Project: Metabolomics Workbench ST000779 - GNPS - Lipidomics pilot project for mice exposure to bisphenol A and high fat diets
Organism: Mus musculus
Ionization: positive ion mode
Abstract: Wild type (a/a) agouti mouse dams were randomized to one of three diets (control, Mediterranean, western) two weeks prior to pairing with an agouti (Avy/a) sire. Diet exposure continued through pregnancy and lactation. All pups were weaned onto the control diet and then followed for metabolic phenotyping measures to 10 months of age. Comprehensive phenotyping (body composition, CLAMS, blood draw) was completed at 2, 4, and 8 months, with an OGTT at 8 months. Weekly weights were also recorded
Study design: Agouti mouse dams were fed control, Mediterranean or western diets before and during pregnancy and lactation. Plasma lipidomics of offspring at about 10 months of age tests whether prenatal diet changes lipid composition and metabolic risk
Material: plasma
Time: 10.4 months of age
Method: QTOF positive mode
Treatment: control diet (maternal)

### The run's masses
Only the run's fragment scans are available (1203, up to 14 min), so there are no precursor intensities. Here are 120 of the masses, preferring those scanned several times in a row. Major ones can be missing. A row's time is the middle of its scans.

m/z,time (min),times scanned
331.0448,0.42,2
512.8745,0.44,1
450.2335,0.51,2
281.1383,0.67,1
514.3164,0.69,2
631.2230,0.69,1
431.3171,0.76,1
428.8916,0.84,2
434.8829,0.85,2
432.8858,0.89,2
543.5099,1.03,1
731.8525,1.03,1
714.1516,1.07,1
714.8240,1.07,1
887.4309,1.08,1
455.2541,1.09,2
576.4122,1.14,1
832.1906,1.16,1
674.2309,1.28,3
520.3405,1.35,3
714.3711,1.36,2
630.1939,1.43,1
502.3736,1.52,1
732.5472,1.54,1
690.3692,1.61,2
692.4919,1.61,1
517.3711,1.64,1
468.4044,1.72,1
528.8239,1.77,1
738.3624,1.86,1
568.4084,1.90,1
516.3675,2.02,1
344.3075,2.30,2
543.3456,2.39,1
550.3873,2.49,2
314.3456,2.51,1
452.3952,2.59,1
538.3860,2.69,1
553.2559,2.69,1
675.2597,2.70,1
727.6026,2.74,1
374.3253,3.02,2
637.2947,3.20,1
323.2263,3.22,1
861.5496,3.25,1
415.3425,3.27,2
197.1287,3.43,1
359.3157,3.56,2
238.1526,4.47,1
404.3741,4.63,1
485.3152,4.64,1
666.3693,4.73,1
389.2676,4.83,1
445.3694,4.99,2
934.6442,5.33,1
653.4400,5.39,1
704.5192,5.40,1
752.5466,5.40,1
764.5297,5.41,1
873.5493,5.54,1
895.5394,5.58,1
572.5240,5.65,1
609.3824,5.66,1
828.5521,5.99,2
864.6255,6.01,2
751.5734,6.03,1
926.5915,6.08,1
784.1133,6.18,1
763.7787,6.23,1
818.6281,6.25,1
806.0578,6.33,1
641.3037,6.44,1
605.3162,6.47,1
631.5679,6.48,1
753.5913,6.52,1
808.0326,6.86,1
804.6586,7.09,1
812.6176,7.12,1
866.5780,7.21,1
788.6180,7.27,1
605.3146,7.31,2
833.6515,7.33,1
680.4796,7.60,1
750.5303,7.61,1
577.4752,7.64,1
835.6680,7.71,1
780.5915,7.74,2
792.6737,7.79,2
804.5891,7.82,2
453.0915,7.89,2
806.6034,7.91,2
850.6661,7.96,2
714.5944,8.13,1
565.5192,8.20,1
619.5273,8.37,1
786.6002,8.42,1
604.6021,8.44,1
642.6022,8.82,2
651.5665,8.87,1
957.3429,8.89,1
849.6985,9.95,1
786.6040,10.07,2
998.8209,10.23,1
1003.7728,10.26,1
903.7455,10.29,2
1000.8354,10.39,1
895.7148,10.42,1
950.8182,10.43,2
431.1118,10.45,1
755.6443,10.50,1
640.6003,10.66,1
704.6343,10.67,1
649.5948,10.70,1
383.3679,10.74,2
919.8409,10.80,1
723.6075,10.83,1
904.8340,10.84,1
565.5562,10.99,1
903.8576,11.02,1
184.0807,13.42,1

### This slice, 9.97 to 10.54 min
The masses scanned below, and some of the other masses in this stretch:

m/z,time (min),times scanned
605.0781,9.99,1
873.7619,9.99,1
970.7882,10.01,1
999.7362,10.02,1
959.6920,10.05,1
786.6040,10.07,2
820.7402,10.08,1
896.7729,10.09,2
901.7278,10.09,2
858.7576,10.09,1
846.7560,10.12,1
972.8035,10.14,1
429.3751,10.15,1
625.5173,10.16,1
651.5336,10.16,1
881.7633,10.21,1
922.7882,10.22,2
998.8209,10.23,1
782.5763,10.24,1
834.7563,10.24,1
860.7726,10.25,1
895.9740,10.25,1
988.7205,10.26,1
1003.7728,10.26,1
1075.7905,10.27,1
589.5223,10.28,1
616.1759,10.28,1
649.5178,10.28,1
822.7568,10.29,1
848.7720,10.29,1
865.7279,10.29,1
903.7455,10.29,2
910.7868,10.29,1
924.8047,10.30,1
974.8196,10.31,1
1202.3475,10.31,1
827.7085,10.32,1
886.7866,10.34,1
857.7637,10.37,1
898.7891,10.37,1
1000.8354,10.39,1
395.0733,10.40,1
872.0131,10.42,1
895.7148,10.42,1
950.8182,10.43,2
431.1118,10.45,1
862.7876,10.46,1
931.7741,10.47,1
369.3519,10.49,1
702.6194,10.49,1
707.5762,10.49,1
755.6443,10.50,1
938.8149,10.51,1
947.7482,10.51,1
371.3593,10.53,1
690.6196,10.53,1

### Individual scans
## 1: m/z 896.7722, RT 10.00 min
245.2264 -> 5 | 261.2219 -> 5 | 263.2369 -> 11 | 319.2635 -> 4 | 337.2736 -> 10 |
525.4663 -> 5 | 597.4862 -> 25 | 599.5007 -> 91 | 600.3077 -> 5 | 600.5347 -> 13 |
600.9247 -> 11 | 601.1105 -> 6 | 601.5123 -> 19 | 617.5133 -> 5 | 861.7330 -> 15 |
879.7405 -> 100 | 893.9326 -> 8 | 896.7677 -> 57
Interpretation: Lipid: TG 54:6 (C57H98O6, [M+NH4]+).
Annotated peaks: m/z 245.2264 C18H29+ | m/z 261.2219 C18H29O+ | m/z 263.2369 C18H31O+ | m/z 319.2635 C21H35O2+ | m/z 337.2736 C21H37O3+ | m/z 525.4663 C36H61O2+ | m/z 597.4862 C39H65O4+ | m/z 600.5347 C39H70NO3+ | m/z 617.5133 C39H69O5+ | m/z 861.7330 C57H97O5+ loss of H2O + NH3 | m/z 896.7677 C57H102NO6+ (precursor)

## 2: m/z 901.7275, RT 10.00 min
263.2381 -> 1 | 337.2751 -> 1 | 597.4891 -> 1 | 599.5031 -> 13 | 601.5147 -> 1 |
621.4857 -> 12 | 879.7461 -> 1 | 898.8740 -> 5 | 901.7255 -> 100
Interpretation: Comes out with scan 1, and together they fit one molecule, C57H98O6, as [M+NH4]+ there and [M+Na]+ here. So this ion is probably C57H98NaO6+.
Annotated peaks: m/z 263.2381 C18H31O+ | m/z 337.2751 C21H37O3+ | m/z 601.5147 C37H70NaO4+ | m/z 621.4857 C39H66NaO4+ | m/z 901.7255 C57H98NaO6+ (precursor)

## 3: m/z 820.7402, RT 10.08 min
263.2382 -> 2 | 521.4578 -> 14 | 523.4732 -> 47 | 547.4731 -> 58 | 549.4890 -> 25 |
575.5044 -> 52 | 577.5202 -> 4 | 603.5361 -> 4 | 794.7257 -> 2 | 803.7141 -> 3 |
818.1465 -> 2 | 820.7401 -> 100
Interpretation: Lipid: TG 48:2 (C51H94O6, [M+NH4]+).
Annotated peaks: m/z 521.4578 C33H61O4+ | m/z 523.4732 C33H63O4+ | m/z 547.4731 C35H63O4+ | m/z 549.4890 C35H65O4+ | m/z 575.5044 C37H67O4+ | m/z 577.5202 C37H69O4+ | m/z 603.5361 C39H71O4+ | m/z 803.7141 C51H95O6+ loss of NH3 | m/z 820.7401 C51H98NO6+ (precursor)

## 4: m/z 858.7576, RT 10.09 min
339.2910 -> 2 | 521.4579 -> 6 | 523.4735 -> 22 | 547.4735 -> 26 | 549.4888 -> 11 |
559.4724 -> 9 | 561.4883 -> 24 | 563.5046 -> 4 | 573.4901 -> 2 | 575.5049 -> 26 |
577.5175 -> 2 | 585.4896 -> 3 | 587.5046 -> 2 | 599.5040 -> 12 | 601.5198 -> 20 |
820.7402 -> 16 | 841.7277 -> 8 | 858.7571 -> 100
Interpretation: Ion formula C54H100NO6+; adduct and structure open. (p = 0.99). Likely class: Glycerolipids.
Annotated peaks: m/z 339.2910 C21H39O3+ | m/z 521.4579 C33H61O4+ | m/z 523.4735 C33H63O4+ | m/z 547.4735 C35H63O4+ | m/z 549.4888 C35H65O4+ | m/z 559.4724 C36H63O4+ | m/z 561.4883 C36H65O4+ | m/z 563.5046 C36H67O4+ | m/z 573.4901 C37H65O4+ | m/z 575.5049 C37H67O4+ | m/z 577.5175 C37H69O4+ | m/z 585.4896 C38H65O4+ | m/z 587.5046 C38H67O4+ | m/z 599.5040 C39H67O4+ | m/z 601.5198 C39H69O4+ | m/z 820.7402 C51H98NO6+ loss of C3H2 | m/z 841.7277 C54H97O6+ loss of NH3 | m/z 858.7571 C54H100NO6+ (precursor)

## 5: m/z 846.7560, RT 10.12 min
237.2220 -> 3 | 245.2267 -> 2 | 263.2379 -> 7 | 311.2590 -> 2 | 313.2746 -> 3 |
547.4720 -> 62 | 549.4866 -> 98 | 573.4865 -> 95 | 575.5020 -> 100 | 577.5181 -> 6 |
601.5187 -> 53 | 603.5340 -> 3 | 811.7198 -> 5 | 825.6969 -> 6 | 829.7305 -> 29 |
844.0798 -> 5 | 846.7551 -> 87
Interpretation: Lipid: TG 50:3 (C53H96O6, [M+NH4]+).
Annotated peaks: m/z 263.2379 C18H31O+ | m/z 547.4720 C35H63O4+ | m/z 549.4866 C35H65O4+ | m/z 573.4865 C37H65O4+ | m/z 575.5020 C37H67O4+ | m/z 577.5181 C37H69O4+ | m/z 601.5187 C39H69O4+ | m/z 811.7198 C53H95O5+ loss of H2O + NH3 | m/z 829.7305 C53H97O6+ loss of NH3 | m/z 846.7551 C53H100NO6+ (precursor)

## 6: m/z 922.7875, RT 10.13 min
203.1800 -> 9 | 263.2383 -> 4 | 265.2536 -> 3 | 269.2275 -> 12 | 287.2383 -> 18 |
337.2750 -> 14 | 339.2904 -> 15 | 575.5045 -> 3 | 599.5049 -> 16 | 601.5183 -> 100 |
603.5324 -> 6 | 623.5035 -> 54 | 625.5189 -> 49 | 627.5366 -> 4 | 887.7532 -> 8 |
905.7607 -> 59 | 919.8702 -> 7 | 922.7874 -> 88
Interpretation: triacylglycerol; TG 56:7; C59H100O6; [M+NH4]+.
Annotated peaks: m/z 203.1800 C15H23+ | m/z 269.2275 C20H29+ | m/z 287.2383 C20H31O+ | m/z 337.2750 C21H37O3+ | m/z 339.2904 C21H39O3+ | m/z 599.5049 C39H67O4+ | m/z 601.5183 C39H69O4+ | m/z 623.5035 C41H67O4+ | m/z 625.5189 C41H69O4+ | m/z 887.7532 C59H99O5+ loss of H2O + NH3 | m/z 905.7607 C59H101O6+ loss of NH3 | m/z 922.7874 C59H104NO6+ (precursor)

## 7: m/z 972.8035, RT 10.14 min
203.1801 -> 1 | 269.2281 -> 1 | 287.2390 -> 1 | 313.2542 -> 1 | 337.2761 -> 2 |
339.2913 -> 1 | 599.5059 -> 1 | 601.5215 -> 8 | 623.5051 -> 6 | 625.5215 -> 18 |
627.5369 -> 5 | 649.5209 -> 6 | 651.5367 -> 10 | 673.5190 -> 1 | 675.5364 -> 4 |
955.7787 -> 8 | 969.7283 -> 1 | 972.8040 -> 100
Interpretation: Level 3: TG 60:10 | C63H102O6 | [M+NH4]+.
Annotated peaks: m/z 203.1801 C15H23+ | m/z 269.2281 C20H29+ | m/z 287.2390 C20H31O+ | m/z 313.2542 C22H33O+ | m/z 337.2761 C21H37O3+ | m/z 339.2913 C21H39O3+ | m/z 599.5059 C39H67O4+ | m/z 601.5215 C39H69O4+ | m/z 623.5051 C41H67O4+ | m/z 625.5215 C41H69O4+ | m/z 627.5369 C41H71O4+ | m/z 649.5209 C43H69O4+ | m/z 651.5367 C43H71O4+ | m/z 673.5190 C45H69O4+ | m/z 675.5364 C45H71O4+ | m/z 955.7787 C63H103O6+ loss of NH3 | m/z 972.8040 C63H106NO6+ (precursor)

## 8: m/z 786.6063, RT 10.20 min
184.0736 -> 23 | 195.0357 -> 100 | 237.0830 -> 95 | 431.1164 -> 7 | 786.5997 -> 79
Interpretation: Best ion formula, uncertain: C44H85NO8P+. A better scan would help confirm this. (p = 0.64).
Annotated peaks: m/z 184.0736 C5H15NO4P+ | m/z 786.5997 C44H85NO8P+ (precursor)

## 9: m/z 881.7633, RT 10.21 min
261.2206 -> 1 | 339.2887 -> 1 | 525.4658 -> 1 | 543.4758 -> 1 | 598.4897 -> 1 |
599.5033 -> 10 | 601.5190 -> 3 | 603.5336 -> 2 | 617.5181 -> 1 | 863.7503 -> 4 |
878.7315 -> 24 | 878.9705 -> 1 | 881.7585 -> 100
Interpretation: Best ion formula, uncertain: C57H101O6+.

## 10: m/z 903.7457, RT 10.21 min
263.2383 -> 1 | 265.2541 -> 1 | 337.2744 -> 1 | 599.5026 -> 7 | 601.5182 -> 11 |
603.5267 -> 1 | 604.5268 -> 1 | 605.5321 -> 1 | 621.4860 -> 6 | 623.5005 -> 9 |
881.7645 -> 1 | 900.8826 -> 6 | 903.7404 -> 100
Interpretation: Likely formula C57H100O6 ([M+Na]+, ion C57H100NaO6+). (p = 0.92). Likely class: Glycerolipids.
Annotated peaks: m/z 263.2383 C18H31O+ | m/z 265.2541 C18H33O+ | m/z 337.2744 C21H37O3+ | m/z 605.5321 C42H69O2+ | m/z 623.5005 C39H68NaO4+ | m/z 903.7404 C57H100NaO6+ (precursor)

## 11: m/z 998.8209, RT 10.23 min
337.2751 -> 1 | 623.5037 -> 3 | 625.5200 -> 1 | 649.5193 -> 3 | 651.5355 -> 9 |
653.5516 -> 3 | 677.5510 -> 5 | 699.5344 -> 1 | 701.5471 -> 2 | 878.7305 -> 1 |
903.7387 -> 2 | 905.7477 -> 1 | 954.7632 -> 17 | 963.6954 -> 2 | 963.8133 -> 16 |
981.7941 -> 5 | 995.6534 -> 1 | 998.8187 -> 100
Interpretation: [M+NH4]+ of TG 62:11, C65H104O6 (rule-based lipid annotation).
Annotated peaks: m/z 337.2751 C21H37O3+ | m/z 623.5037 C41H67O4+ | m/z 625.5200 C41H69O4+ | m/z 649.5193 C43H69O4+ | m/z 651.5355 C43H71O4+ | m/z 653.5516 C43H73O4+ | m/z 677.5510 C45H73O4+ | m/z 699.5344 C47H71O4+ | m/z 981.7941 C65H105O6+ loss of NH3 | m/z 998.8187 C65H108NO6+ (precursor)

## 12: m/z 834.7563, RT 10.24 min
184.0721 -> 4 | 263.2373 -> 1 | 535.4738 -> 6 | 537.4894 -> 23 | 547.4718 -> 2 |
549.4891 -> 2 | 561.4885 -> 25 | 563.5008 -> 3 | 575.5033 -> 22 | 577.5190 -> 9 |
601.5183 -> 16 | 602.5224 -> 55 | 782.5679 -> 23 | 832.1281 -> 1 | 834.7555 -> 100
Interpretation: Level 3: TG 49:2 | C52H96O6 | [M+NH4]+.
Annotated peaks: m/z 535.4738 C34H63O4+ | m/z 537.4894 C34H65O4+ | m/z 549.4891 C35H65O4+ | m/z 561.4885 C36H65O4+ | m/z 575.5033 C37H67O4+ | m/z 577.5190 C37H69O4+ | m/z 834.7555 C52H100NO6+ (precursor)

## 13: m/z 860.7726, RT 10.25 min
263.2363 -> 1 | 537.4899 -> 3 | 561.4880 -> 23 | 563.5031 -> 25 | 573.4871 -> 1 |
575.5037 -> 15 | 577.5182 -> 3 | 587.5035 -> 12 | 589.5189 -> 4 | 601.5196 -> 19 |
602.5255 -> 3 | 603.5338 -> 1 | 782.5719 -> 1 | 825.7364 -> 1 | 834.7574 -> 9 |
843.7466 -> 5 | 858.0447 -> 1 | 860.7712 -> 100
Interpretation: Ion formula C54H102NO6+; adduct and structure open. (p = 1.00).
Annotated peaks: m/z 537.4899 C34H65O4+ | m/z 561.4880 C36H65O4+ | m/z 563.5031 C36H67O4+ | m/z 573.4871 C37H65O4+ | m/z 575.5037 C37H67O4+ | m/z 577.5182 C37H69O4+ | m/z 587.5035 C38H67O4+ | m/z 589.5189 C38H69O4+ | m/z 601.5196 C39H69O4+ | m/z 834.7574 C52H100NO6+ loss of C2H2 | m/z 843.7466 C54H99O6+ loss of NH3 | m/z 860.7712 C54H102NO6+ (precursor)

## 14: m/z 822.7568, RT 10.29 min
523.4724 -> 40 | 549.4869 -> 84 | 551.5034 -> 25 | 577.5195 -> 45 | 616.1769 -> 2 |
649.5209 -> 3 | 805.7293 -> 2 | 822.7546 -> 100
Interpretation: Lipid: TG 48:1 (C51H96O6, [M+NH4]+).
Annotated peaks: m/z 523.4724 C33H63O4+ | m/z 549.4869 C35H65O4+ | m/z 551.5034 C35H67O4+ | m/z 577.5195 C37H69O4+ | m/z 822.7546 C51H100NO6+ (precursor)

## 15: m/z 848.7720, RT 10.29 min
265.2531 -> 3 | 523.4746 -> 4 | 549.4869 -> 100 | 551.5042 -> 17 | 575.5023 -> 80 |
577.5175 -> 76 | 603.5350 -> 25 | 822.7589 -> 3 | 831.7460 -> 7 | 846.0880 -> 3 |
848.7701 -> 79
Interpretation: [M+NH4]+ of TG 50:2, C53H98O6 (rule-based lipid annotation).
Annotated peaks: m/z 549.4869 C35H65O4+ | m/z 551.5042 C35H67O4+ | m/z 575.5023 C37H67O4+ | m/z 577.5175 C37H69O4+ | m/z 603.5350 C39H71O4+ | m/z 831.7460 C53H99O6+ loss of NH3 | m/z 848.7701 C53H102NO6+ (precursor)

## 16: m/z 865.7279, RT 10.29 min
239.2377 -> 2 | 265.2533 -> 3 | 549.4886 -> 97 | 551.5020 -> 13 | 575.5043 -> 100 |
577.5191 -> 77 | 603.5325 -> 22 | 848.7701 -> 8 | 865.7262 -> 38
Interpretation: Best ion formula, uncertain: C54H98NaO6+.
Annotated peaks: m/z 603.5325 C37H72NaO4+ | m/z 865.7262 C54H98NaO6+ (precursor)

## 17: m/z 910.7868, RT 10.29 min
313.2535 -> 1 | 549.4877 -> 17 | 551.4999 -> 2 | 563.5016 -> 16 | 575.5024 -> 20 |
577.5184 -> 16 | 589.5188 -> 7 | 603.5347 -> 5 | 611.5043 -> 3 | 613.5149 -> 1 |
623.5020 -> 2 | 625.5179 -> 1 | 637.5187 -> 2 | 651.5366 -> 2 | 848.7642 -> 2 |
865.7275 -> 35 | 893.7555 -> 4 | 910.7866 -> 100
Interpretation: Likely formula C58H100O6 ([M+NH4]+, ion C58H104NO6+). (p = 0.96). Likely class: Glycerolipids.
Annotated peaks: m/z 549.4877 C35H65O4+ | m/z 563.5016 C36H67O4+ | m/z 575.5024 C37H67O4+ | m/z 577.5184 C37H69O4+ | m/z 589.5188 C38H69O4+ | m/z 603.5347 C39H71O4+ | m/z 611.5043 C40H67O4+ | m/z 623.5020 C41H67O4+ | m/z 637.5187 C42H69O4+ | m/z 651.5366 C43H71O4+ | m/z 865.7275 C56H97O6+ loss of C2H7N | m/z 910.7866 C58H104NO6+ (precursor)

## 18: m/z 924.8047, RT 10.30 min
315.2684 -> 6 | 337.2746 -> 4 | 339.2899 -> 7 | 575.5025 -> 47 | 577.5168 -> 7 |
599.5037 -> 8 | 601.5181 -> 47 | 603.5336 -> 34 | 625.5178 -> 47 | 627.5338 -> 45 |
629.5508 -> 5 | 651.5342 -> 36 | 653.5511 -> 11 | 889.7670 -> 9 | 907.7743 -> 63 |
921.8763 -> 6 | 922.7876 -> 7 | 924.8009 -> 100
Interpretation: Lipid: TG 56:6 (C59H102O6, [M+NH4]+).
Annotated peaks: m/z 315.2684 C22H35O+ | m/z 337.2746 C21H37O3+ | m/z 339.2899 C21H39O3+ | m/z 575.5025 C37H67O4+ | m/z 599.5037 C39H67O4+ | m/z 601.5181 C39H69O4+ | m/z 603.5336 C39H71O4+ | m/z 625.5178 C41H69O4+ | m/z 627.5338 C41H71O4+ | m/z 629.5508 C41H73O4+ | m/z 651.5342 C43H71O4+ | m/z 653.5511 C43H73O4+ | m/z 889.7670 C59H101O5+ loss of H2O + NH3 | m/z 907.7743 C59H103O6+ loss of NH3 | m/z 924.8009 C59H106NO6+ (precursor)

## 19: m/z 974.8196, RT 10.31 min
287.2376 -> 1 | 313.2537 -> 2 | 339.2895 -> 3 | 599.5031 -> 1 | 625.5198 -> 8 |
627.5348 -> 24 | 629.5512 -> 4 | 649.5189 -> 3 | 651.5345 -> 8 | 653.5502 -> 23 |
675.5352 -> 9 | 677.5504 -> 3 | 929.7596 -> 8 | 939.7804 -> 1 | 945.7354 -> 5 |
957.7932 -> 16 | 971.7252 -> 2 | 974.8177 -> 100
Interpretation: Level 3: TG 60:9 | C63H104O6 | [M+NH4]+.
Annotated peaks: m/z 287.2376 C20H31O+ | m/z 313.2537 C22H33O+ | m/z 339.2895 C21H39O3+ | m/z 599.5031 C39H67O4+ | m/z 625.5198 C41H69O4+ | m/z 627.5348 C41H71O4+ | m/z 629.5512 C41H73O4+ | m/z 649.5189 C43H69O4+ | m/z 651.5345 C43H71O4+ | m/z 653.5502 C43H73O4+ | m/z 675.5352 C45H71O4+ | m/z 677.5504 C45H73O4+ | m/z 929.7596 C61H101O6+ loss of C2H7N | m/z 939.7804 C63H103O5+ loss of H2O + NH3 | m/z 957.7932 C63H105O6+ loss of NH3 | m/z 974.8177 C63H108NO6+ (precursor)

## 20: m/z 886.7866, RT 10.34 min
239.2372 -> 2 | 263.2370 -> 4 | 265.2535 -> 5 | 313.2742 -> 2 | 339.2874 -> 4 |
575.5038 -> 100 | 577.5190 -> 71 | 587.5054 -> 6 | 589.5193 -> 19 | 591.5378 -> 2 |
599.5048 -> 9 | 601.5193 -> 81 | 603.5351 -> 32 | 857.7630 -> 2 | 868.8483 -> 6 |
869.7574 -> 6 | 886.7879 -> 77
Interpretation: Level 3: TG 53:4 | C56H100O6 | [M+NH4]+.
Annotated peaks: m/z 265.2535 C18H33O+ | m/z 575.5038 C37H67O4+ | m/z 577.5190 C37H69O4+ | m/z 587.5054 C38H67O4+ | m/z 589.5193 C38H69O4+ | m/z 599.5048 C39H67O4+ | m/z 601.5193 C39H69O4+ | m/z 603.5351 C39H71O4+ | m/z 869.7574 C56H101O6+ loss of NH3 | m/z 886.7879 C56H104NO6+ (precursor)

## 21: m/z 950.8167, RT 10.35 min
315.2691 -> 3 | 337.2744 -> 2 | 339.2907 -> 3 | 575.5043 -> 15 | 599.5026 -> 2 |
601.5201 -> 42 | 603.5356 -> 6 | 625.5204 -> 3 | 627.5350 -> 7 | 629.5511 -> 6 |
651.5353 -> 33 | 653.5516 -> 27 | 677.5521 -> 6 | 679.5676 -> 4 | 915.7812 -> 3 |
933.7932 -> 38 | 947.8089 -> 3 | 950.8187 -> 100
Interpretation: Lipid: TG 58:7 (C61H104O6, [M+NH4]+).
Annotated peaks: m/z 315.2691 C22H35O+ | m/z 337.2744 C21H37O3+ | m/z 339.2907 C21H39O3+ | m/z 575.5043 C37H67O4+ | m/z 599.5026 C39H67O4+ | m/z 601.5201 C39H69O4+ | m/z 603.5356 C39H71O4+ | m/z 625.5204 C41H69O4+ | m/z 627.5350 C41H71O4+ | m/z 629.5511 C41H73O4+ | m/z 651.5353 C43H71O4+ | m/z 653.5516 C43H73O4+ | m/z 677.5521 C45H73O4+ | m/z 679.5676 C45H75O4+ | m/z 915.7812 C61H103O5+ loss of H2O + NH3 | m/z 933.7932 C61H105O6+ loss of NH3 | m/z 950.8187 C61H108NO6+ (precursor)

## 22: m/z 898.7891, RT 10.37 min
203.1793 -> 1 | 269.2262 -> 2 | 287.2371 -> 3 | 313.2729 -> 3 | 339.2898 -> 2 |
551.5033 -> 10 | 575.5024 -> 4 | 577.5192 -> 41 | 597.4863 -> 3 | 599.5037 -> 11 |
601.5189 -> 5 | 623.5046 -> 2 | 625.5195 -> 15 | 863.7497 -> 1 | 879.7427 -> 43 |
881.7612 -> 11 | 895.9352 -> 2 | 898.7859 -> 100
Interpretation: Comes out with scan 10, and together they fit one molecule, C57H100O6, as [M+Na]+ there and [M+NH4]+ here. [M+NH4]+ of TG 54:5, C57H100O6 (rule-based lipid annotation).
Annotated peaks: m/z 269.2262 C20H29+ | m/z 287.2371 C20H31O+ | m/z 313.2729 C19H37O3+ | m/z 339.2898 C21H39O3+ | m/z 551.5033 C35H67O4+ | m/z 575.5024 C37H67O4+ | m/z 577.5192 C37H69O4+ | m/z 597.4863 C39H65O4+ | m/z 599.5037 C39H67O4+ | m/z 601.5189 C39H69O4+ | m/z 625.5195 C41H69O4+ | m/z 881.7612 C57H101O6+ loss of NH3 | m/z 898.7859 C57H104NO6+ (precursor)

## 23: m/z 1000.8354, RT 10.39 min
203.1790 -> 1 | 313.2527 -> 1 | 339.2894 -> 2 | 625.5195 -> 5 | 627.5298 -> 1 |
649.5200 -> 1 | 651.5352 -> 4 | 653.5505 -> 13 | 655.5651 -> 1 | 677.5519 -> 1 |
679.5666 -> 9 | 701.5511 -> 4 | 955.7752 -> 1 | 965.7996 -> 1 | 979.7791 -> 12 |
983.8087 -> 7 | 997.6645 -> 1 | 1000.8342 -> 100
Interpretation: Level 3: TG 62:10 | C65H106O6 | [M+NH4]+.
Annotated peaks: m/z 203.1790 C15H23+ | m/z 313.2527 C22H33O+ | m/z 339.2894 C21H39O3+ | m/z 625.5195 C41H69O4+ | m/z 649.5200 C43H69O4+ | m/z 651.5352 C43H71O4+ | m/z 653.5505 C43H73O4+ | m/z 655.5651 C43H75O4+ | m/z 677.5519 C45H73O4+ | m/z 679.5666 C45H75O4+ | m/z 701.5511 C47H73O4+ | m/z 955.7752 C63H103O6+ loss of C2H7N | m/z 965.7996 C65H105O5+ loss of H2O + NH3 | m/z 983.8087 C65H107O6+ loss of NH3 | m/z 1000.8342 C65H110NO6+ (precursor)

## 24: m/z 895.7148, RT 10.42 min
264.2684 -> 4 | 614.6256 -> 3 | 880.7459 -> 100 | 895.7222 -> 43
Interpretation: Best ion formula, uncertain: C55H100KO6+. This ion alone may not settle the call.

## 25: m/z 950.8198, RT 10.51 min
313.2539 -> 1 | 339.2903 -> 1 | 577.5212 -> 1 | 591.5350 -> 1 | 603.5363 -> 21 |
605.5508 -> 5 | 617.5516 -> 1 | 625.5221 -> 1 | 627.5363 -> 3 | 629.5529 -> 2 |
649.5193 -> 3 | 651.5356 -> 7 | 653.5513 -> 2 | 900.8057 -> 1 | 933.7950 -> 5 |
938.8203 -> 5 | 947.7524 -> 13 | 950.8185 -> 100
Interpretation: Ion formula C61H108NO6+; adduct and structure open. (p = 1.00). Likely class: Glycerolipids.
Annotated peaks: m/z 313.2539 C22H33O+ | m/z 339.2903 C21H39O3+ | m/z 603.5363 C39H71O4+ | m/z 605.5508 C39H73O4+ | m/z 627.5363 C41H71O4+ | m/z 629.5529 C41H73O4+ | m/z 649.5193 C43H69O4+ | m/z 651.5356 C43H71O4+ | m/z 653.5513 C43H73O4+ | m/z 933.7950 C61H105O6+ loss of NH3 | m/z 950.8185 C61H108NO6+ (precursor)

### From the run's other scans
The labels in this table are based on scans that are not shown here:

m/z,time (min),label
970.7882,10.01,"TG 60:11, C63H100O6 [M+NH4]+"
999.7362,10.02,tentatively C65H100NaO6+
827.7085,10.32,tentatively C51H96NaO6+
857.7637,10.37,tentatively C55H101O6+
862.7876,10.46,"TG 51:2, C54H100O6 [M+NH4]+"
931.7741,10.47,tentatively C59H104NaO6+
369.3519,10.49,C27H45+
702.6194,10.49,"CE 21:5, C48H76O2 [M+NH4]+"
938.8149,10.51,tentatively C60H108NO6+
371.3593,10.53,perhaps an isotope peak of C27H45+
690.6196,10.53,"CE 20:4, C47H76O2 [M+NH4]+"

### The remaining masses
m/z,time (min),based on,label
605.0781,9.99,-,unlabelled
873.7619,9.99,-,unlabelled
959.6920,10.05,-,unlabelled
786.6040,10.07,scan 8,tentatively C44H85NO8P+
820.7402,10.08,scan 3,"TG 48:2, C51H94O6 [M+NH4]+"
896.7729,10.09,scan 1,"TG 54:6, C57H98O6 [M+NH4]+"
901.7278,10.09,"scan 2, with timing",probably [M+Na]+ of the molecule that gives 896.7729 (TG 54:6)
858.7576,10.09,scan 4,C54H100NO6+
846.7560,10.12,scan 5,"TG 50:3, C53H96O6 [M+NH4]+"
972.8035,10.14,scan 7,"TG 60:10, C63H102O6 [M+NH4]+"
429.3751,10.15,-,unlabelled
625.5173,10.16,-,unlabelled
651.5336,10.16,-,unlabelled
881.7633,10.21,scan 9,tentatively C57H101O6+
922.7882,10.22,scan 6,"TG 56:7, C59H100O6 [M+NH4]+"
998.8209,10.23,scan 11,"TG 62:11, C65H104O6 [M+NH4]+"
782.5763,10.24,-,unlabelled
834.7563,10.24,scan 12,"TG 49:2, C52H96O6 [M+NH4]+"
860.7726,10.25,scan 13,C54H102NO6+
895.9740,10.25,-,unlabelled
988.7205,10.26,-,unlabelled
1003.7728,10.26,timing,probably [M+Na]+ of the molecule that gives 998.8209 (TG 62:11)
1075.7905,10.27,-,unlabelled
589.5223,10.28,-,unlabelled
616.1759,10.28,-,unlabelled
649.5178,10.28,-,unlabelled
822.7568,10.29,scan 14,"TG 48:1, C51H96O6 [M+NH4]+"
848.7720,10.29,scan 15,"TG 50:2, C53H98O6 [M+NH4]+"
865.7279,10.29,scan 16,tentatively C54H98NaO6+
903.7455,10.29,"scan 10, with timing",probably [M+Na]+ of the molecule that gives 898.7891 (TG 54:5)
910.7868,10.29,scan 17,probably C58H100O6 [M+NH4]+
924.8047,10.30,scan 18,"TG 56:6, C59H102O6 [M+NH4]+"
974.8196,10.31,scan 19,"TG 60:9, C63H104O6 [M+NH4]+"
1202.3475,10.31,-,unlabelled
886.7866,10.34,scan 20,"TG 53:4, C56H100O6 [M+NH4]+"
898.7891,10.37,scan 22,"TG 54:5, C57H100O6 [M+NH4]+"
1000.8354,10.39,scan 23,"TG 62:10, C65H106O6 [M+NH4]+"
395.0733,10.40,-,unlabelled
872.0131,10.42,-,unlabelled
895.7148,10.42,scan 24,tentatively C55H100KO6+
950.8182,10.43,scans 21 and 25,"TG 58:7, C61H104O6 [M+NH4]+"
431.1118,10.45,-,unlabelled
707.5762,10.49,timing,probably [M+Na]+ of the molecule that gives 702.6194 (CE 21:5)
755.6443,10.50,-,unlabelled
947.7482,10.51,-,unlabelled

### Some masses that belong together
- At 10.09 min, 2 masses probably come from one molecule, TG 54:6 (C57H98O6): 896.7729 [M+NH4]+ and 901.7278 [M+Na]+.
- At 10.23 min, 2 masses probably come from one molecule, TG 62:11 (C65H104O6): 998.8209 [M+NH4]+ and 1003.7728 [M+Na]+.
- At 10.37 min, 2 masses probably come from one molecule, TG 54:5 (C57H100O6): 898.7891 [M+NH4]+ and 903.7455 [M+Na]+.
- At 10.49 min, 2 masses probably come from one molecule, CE 21:5 (C48H76O2): 702.6194 [M+NH4]+ and 707.5762 [M+Na]+.